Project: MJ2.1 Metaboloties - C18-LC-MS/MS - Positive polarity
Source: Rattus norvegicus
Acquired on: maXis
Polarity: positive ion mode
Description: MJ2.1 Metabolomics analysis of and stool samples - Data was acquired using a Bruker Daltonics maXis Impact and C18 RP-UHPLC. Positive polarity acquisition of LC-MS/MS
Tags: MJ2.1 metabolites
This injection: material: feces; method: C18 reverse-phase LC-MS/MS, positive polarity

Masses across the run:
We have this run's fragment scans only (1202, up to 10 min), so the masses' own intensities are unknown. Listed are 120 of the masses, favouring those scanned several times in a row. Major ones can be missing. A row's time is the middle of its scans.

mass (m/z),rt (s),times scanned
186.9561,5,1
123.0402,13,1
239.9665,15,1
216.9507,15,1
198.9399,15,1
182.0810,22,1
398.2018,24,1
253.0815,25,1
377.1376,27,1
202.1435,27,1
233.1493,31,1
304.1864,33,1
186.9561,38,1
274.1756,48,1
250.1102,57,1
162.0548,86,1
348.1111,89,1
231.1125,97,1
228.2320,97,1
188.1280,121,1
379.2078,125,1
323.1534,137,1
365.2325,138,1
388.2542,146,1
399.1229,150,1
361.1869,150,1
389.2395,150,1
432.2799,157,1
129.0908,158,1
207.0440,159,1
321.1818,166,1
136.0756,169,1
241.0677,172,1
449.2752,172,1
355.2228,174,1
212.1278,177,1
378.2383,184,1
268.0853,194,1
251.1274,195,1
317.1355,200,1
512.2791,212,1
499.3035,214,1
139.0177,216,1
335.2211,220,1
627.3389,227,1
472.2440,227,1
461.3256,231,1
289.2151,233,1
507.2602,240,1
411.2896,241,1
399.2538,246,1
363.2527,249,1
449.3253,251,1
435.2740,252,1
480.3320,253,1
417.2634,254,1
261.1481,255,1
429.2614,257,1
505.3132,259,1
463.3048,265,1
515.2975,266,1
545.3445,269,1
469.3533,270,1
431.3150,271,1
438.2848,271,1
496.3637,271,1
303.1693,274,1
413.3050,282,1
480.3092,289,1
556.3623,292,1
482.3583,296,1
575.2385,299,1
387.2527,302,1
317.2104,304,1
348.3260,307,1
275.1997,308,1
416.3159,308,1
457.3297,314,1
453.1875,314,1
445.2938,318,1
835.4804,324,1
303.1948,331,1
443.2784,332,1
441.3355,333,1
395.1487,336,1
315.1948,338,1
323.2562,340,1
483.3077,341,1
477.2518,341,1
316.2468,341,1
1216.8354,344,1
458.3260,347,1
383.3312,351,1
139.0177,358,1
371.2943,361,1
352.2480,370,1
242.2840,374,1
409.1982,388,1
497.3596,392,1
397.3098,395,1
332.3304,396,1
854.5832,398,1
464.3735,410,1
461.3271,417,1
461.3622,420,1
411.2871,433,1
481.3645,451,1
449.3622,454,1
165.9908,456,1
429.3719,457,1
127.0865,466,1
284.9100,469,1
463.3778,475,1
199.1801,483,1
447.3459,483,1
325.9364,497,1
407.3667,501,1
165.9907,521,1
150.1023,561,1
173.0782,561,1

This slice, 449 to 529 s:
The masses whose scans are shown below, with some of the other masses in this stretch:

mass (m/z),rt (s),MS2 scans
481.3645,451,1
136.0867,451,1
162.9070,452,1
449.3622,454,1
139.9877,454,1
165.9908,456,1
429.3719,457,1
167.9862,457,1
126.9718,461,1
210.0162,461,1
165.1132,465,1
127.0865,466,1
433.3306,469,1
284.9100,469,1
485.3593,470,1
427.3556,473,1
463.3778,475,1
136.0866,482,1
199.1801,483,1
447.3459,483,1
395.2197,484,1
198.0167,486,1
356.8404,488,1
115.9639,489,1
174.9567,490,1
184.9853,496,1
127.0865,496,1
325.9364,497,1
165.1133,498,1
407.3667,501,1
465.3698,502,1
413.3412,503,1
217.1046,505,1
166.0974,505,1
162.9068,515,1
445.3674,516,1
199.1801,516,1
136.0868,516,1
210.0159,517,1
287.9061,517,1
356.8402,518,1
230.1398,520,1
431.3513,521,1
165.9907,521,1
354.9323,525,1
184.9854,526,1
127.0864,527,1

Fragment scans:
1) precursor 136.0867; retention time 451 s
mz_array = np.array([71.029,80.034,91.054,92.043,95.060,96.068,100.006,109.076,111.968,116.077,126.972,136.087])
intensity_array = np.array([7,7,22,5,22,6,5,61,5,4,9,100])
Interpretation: Composition C7H10N3+; not identified further. Confidence 1.00.
Peak assignments: m/z 136.087 precursor; m/z 109.076 C6H9N2+; m/z 95.060 C5H7N2+

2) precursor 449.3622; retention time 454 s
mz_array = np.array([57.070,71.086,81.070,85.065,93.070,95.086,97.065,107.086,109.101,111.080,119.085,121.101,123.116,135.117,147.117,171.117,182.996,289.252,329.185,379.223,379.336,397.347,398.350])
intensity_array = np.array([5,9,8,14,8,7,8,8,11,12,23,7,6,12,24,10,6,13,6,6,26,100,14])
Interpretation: Ion formula probably C28H49O4+.

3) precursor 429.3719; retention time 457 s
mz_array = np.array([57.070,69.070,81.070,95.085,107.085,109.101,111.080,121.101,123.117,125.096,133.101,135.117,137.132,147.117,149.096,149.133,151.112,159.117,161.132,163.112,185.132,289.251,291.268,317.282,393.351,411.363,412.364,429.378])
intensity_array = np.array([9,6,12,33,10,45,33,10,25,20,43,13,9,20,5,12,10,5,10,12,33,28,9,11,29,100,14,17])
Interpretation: Likely formula C29H48O2 ([M+H]+, ion C29H49O2+). Confidence 0.91. Class: Steroids and steroid derivatives.
Peak assignments: m/z 411.363 C29H47O+; m/z 393.351 C29H45+; m/z 291.268 C20H35O+; m/z 185.132 C14H17+; m/z 163.112 C11H15O+; m/z 161.132 C12H17+; m/z 159.117 C12H15+; m/z 151.112 C10H15O+; m/z 149.133 C11H17+; m/z 149.096 C10H13O+; m/z 147.117 C11H15+; m/z 137.132 C10H17+; m/z 135.117 C10H15+; m/z 133.101 C10H13+; m/z 125.096 C8H13O+; m/z 123.117 C9H15+; m/z 121.101 C9H13+; m/z 111.080 C7H11O+; m/z 109.101 C8H13+; m/z 107.085 C8H11+; m/z 95.085 C7H11+; m/z 81.070 C6H9+; m/z 69.070 C5H9+; m/z 57.070 C4H9+

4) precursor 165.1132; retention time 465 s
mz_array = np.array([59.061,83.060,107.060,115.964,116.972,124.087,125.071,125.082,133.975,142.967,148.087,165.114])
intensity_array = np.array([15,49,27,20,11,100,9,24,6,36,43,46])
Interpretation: Composition C8H13N4+; not identified further. Confidence 1.00.
Peak assignments: m/z 165.114 precursor; m/z 148.087 C8H10N3+; m/z 125.082 C5H9N4+; m/z 124.087 C6H10N3+; m/z 107.060 C6H7N2+; m/z 83.060 C4H7N2+; m/z 59.061 C2H7N2+

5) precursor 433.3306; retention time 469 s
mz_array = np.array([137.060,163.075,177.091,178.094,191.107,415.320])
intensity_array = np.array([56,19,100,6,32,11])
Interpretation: Composition C27H45O4+; not identified further. Confidence 1.00. Class: Prenol lipids.
Peak assignments: m/z 415.320 C27H43O3+; m/z 191.107 C12H15O2+; m/z 177.091 C11H13O2+; m/z 163.075 C10H11O2+; m/z 137.060 C8H9O2+

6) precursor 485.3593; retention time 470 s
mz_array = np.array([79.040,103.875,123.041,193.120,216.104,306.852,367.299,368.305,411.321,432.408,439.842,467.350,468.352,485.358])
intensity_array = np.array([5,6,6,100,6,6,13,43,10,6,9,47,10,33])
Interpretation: Tentatively Cc1c(C)c2c(c(C)c1O)CCC(C)(CCCC(C)CCCC(C)(O)CCCC(C)(C)O)O2 or a related isomer (C29H50O4, [M+Na]+). Confidence 0.52. Class: Prenol lipids. This ion alone may not settle the call.
Peak assignments: m/z 485.358 precursor; m/z 467.350 C29H48NaO3+; m/z 368.305 C24H41NaO+•; m/z 367.299 C26H39O+; m/z 193.120 C10H18NaO2+; m/z 123.041 C5H8NaO2+; m/z 79.040 C2H7O3+

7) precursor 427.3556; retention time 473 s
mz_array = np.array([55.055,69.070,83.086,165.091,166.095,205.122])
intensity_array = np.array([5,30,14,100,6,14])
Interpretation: Likely formula C29H46O2 ([M+H]+, ion C29H47O2+). Confidence 0.86.
Candidates for C29H46O2 [M+H]+, with the chance of each: CC(C)=CCCC(C)=CCCC(C)CCCC1(C)CCc2c(C)c(O)c(C)c(C)c2O1 (0.48); none of these (0.52)
Peak assignments: m/z 205.122 C13H17O2+; m/z 165.091 C10H13O2+; m/z 83.086 C6H11+; m/z 69.070 C5H9+; m/z 55.055 C4H7+

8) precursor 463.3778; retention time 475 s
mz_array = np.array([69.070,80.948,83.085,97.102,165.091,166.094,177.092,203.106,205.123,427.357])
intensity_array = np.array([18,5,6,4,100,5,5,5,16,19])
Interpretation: Likely formula C29H50O4 ([M+H]+, ion C29H51O4+). Confidence 0.95. Class: Prenol lipids.
Candidates for C29H50O4 [M+H]+, with the chance of each: Cc1c(C)c2c(c(C)c1O)CCC(C)(CCCC(C)CCCC(C)(O)CCCC(C)(C)O)O2 (0.45); Cc1c(C)c2c(c(C)c1O)CCC(C)(CCCC(C)CC(O)CC(C)CCCC(C)(C)O)O2 (0.07); CC1=C(C)C(=O)C(CCC(C)(O)CCCC(C)CCCC(C)CCCC(C)CO)=C(C)C1=O (0.04); none of these (0.44)
Peak assignments: m/z 427.357 C29H47O2+; m/z 205.123 C13H17O2+; m/z 203.106 C13H15O2+; m/z 165.091 C10H13O2+; m/z 97.102 C7H13+; m/z 83.085 C6H11+; m/z 69.070 C5H9+

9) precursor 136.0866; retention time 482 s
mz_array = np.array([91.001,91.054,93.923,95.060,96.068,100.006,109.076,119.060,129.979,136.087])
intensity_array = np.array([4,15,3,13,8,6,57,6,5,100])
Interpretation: Composition C7H10N3+; not identified further. Confidence 1.00.
Peak assignments: m/z 136.087 precursor; m/z 119.060 C7H7N2+; m/z 109.076 C6H9N2+; m/z 95.060 C5H7N2+

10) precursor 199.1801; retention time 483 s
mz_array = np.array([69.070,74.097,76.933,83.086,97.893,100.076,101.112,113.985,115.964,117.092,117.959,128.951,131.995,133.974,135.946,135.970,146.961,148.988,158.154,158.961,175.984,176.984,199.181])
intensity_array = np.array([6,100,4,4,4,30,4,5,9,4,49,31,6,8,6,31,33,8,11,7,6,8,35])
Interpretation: Ion formula probably C11H23N2O+. This ion alone may not settle the call.

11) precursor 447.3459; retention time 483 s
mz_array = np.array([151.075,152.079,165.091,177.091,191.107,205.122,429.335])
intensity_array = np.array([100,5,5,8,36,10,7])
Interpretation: Composition C28H47O4+; not identified further. Confidence 1.00.
Peak assignments: m/z 429.335 C28H45O3+; m/z 205.122 C13H17O2+; m/z 191.107 C12H15O2+; m/z 177.091 C11H13O2+; m/z 165.091 C10H13O2+; m/z 151.075 C9H11O2+

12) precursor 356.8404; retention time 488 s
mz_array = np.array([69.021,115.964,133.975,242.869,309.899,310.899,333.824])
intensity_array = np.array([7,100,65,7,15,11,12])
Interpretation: Likely inorganic or metal-containing ion. Confidence 0.80.

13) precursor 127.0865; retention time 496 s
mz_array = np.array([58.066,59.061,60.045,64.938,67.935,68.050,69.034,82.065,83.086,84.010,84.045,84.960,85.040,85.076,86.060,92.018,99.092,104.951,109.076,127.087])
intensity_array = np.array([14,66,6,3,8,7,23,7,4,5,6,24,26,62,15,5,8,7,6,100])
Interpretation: Composition C6H11N2O+; not identified further. Confidence 1.00.
Peak assignments: m/z 127.087 precursor; m/z 109.076 C6H9N2+; m/z 99.092 C5H11N2+; m/z 86.060 C4H8NO+; m/z 85.076 C4H9N2+; m/z 85.040 C3H5N2O+; m/z 84.045 C4H6NO+; m/z 82.065 C5H8N+; m/z 69.034 C4H5O+; m/z 68.050 C4H6N+; m/z 60.045 C2H6NO+; m/z 59.061 C2H7N2+; m/z 58.066 C3H8N+

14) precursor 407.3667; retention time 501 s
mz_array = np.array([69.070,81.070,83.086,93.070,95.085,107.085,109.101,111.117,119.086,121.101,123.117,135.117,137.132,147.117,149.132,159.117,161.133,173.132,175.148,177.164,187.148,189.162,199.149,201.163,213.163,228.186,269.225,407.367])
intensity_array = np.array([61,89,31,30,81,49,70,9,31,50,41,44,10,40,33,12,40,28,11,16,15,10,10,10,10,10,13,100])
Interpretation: Composition C30H47+; not identified further. Confidence 0.97.
Peak assignments: m/z 407.367 precursor; m/z 213.163 C16H21+; m/z 199.149 C15H19+; m/z 187.148 C14H19+; m/z 177.164 C13H21+; m/z 175.148 C13H19+; m/z 173.132 C13H17+; m/z 161.133 C12H17+; m/z 159.117 C12H15+; m/z 149.132 C11H17+; m/z 147.117 C11H15+; m/z 137.132 C10H17+; m/z 135.117 C10H15+; m/z 123.117 C9H15+; m/z 121.101 C9H13+; m/z 119.086 C9H11+; m/z 111.117 C8H15+; m/z 109.101 C8H13+; m/z 107.085 C8H11+; m/z 95.085 C7H11+; m/z 93.070 C7H9+; m/z 83.086 C6H11+; m/z 81.070 C6H9+; m/z 69.070 C5H9+

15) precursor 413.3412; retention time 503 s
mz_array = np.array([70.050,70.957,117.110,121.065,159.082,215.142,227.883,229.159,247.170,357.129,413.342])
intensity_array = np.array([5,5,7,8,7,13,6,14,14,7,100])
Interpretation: Ion formula probably C28H45O2+.

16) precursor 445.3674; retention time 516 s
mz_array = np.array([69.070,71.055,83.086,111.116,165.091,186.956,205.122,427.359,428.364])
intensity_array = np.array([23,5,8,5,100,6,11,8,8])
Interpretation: Composition C29H49O3+; not identified further. Confidence 0.96. Class: Prenol lipids. This scan alone may not settle the call.
Peak assignments: m/z 205.122 C13H17O2+; m/z 165.091 C10H13O2+; m/z 111.116 C8H15+; m/z 83.086 C6H11+; m/z 69.070 C5H9+

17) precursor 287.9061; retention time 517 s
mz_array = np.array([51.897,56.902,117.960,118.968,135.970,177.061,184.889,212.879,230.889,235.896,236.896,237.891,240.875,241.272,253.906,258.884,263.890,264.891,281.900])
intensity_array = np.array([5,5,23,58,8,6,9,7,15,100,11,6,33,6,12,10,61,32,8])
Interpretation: Likely inorganic or metal-containing ion. Confidence 0.80.

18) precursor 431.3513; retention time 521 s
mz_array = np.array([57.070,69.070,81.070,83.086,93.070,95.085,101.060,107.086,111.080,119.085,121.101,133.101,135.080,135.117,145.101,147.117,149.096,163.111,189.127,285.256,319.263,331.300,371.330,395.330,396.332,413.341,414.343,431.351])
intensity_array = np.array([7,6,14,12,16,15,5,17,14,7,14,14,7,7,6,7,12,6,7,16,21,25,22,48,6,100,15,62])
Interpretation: Composition C28H47O3+; not identified further. Confidence 1.00. Class: Steroids and steroid derivatives.
Peak assignments: m/z 431.351 precursor; m/z 413.341 C28H45O2+; m/z 395.330 C28H43O+; m/z 371.330 C26H43O+; m/z 331.300 C23H39O+; m/z 319.263 C21H35O2+; m/z 189.127 C13H17O+; m/z 163.111 C11H15O+; m/z 149.096 C10H13O+; m/z 147.117 C11H15+; m/z 145.101 C11H13+; m/z 135.117 C10H15+; m/z 135.080 C9H11O+; m/z 133.101 C10H13+; m/z 121.101 C9H13+; m/z 119.085 C9H11+; m/z 111.080 C7H11O+; m/z 107.086 C8H11+; m/z 101.060 C5H9O2+; m/z 95.085 C7H11+; m/z 93.070 C7H9+; m/z 83.086 C6H11+; m/z 81.070 C6H9+; m/z 69.070 C5H9+; m/z 57.070 C4H9+

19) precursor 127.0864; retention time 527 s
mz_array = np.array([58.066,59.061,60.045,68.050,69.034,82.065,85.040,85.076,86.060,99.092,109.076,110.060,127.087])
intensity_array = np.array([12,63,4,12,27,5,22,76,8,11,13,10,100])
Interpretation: Composition C6H11N2O+; not identified further. Confidence 1.00.
Peak assignments: m/z 127.087 precursor; m/z 110.060 C6H8NO+; m/z 109.076 C6H9N2+; m/z 99.092 C5H11N2+; m/z 86.060 C4H8NO+; m/z 85.076 C4H9N2+; m/z 85.040 C3H5N2O+; m/z 82.065 C5H8N+; m/z 69.034 C4H5O+; m/z 68.050 C4H6N+; m/z 60.045 C2H6NO+; m/z 59.061 C2H7N2+; m/z 58.066 C3H8N+

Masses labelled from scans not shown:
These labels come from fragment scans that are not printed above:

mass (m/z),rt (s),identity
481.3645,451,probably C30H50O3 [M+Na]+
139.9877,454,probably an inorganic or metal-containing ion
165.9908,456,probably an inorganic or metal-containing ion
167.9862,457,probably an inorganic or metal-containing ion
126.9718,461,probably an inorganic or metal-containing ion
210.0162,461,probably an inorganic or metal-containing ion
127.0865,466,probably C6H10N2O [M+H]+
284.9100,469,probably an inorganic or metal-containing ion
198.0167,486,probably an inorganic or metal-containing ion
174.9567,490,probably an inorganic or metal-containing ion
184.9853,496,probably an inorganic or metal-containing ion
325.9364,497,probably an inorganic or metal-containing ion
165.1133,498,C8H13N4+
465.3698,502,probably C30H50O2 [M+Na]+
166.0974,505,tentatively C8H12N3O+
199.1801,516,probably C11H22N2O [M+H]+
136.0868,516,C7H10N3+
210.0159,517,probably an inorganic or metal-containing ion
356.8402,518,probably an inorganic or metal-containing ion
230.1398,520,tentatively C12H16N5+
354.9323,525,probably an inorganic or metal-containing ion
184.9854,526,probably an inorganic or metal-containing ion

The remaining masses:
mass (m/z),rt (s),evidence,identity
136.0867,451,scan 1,C7H10N3+
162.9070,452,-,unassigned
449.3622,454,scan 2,tentatively C28H49O4+
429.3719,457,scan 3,probably C29H48O2 [M+H]+
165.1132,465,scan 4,C8H13N4+
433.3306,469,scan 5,C27H45O4+
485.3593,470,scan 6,"tentatively Cc1c(C)c2c(c(C)c1O)CCC(C)(CCCC(C)CCCC(C)(O)CCCC(C)(C)O)O2 or an isomer, C29H50O4 [M+Na]+"
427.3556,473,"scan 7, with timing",probably [M+H-2H2O]+ of the molecule that gives 463.3778 (C29H50O4)
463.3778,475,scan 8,probably C29H50O4 [M+H]+
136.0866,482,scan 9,C7H10N3+
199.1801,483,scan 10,tentatively C11H23N2O+
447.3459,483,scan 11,C28H47O4+
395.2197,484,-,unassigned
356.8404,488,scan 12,probably an inorganic or metal-containing ion
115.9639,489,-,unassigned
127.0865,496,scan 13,C6H11N2O+
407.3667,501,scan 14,C30H47+
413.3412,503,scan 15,tentatively C28H45O2+
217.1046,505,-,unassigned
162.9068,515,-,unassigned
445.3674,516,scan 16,probably C29H49O3+
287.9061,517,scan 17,probably an inorganic or metal-containing ion
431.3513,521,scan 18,C28H47O3+
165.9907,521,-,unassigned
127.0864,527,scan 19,C6H11N2O+

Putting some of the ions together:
- At 475 s, 2 masses probably come from one molecule, C29H50O4: 463.3778 [M+H]+ and 427.3556 [M+H-2H2O]+.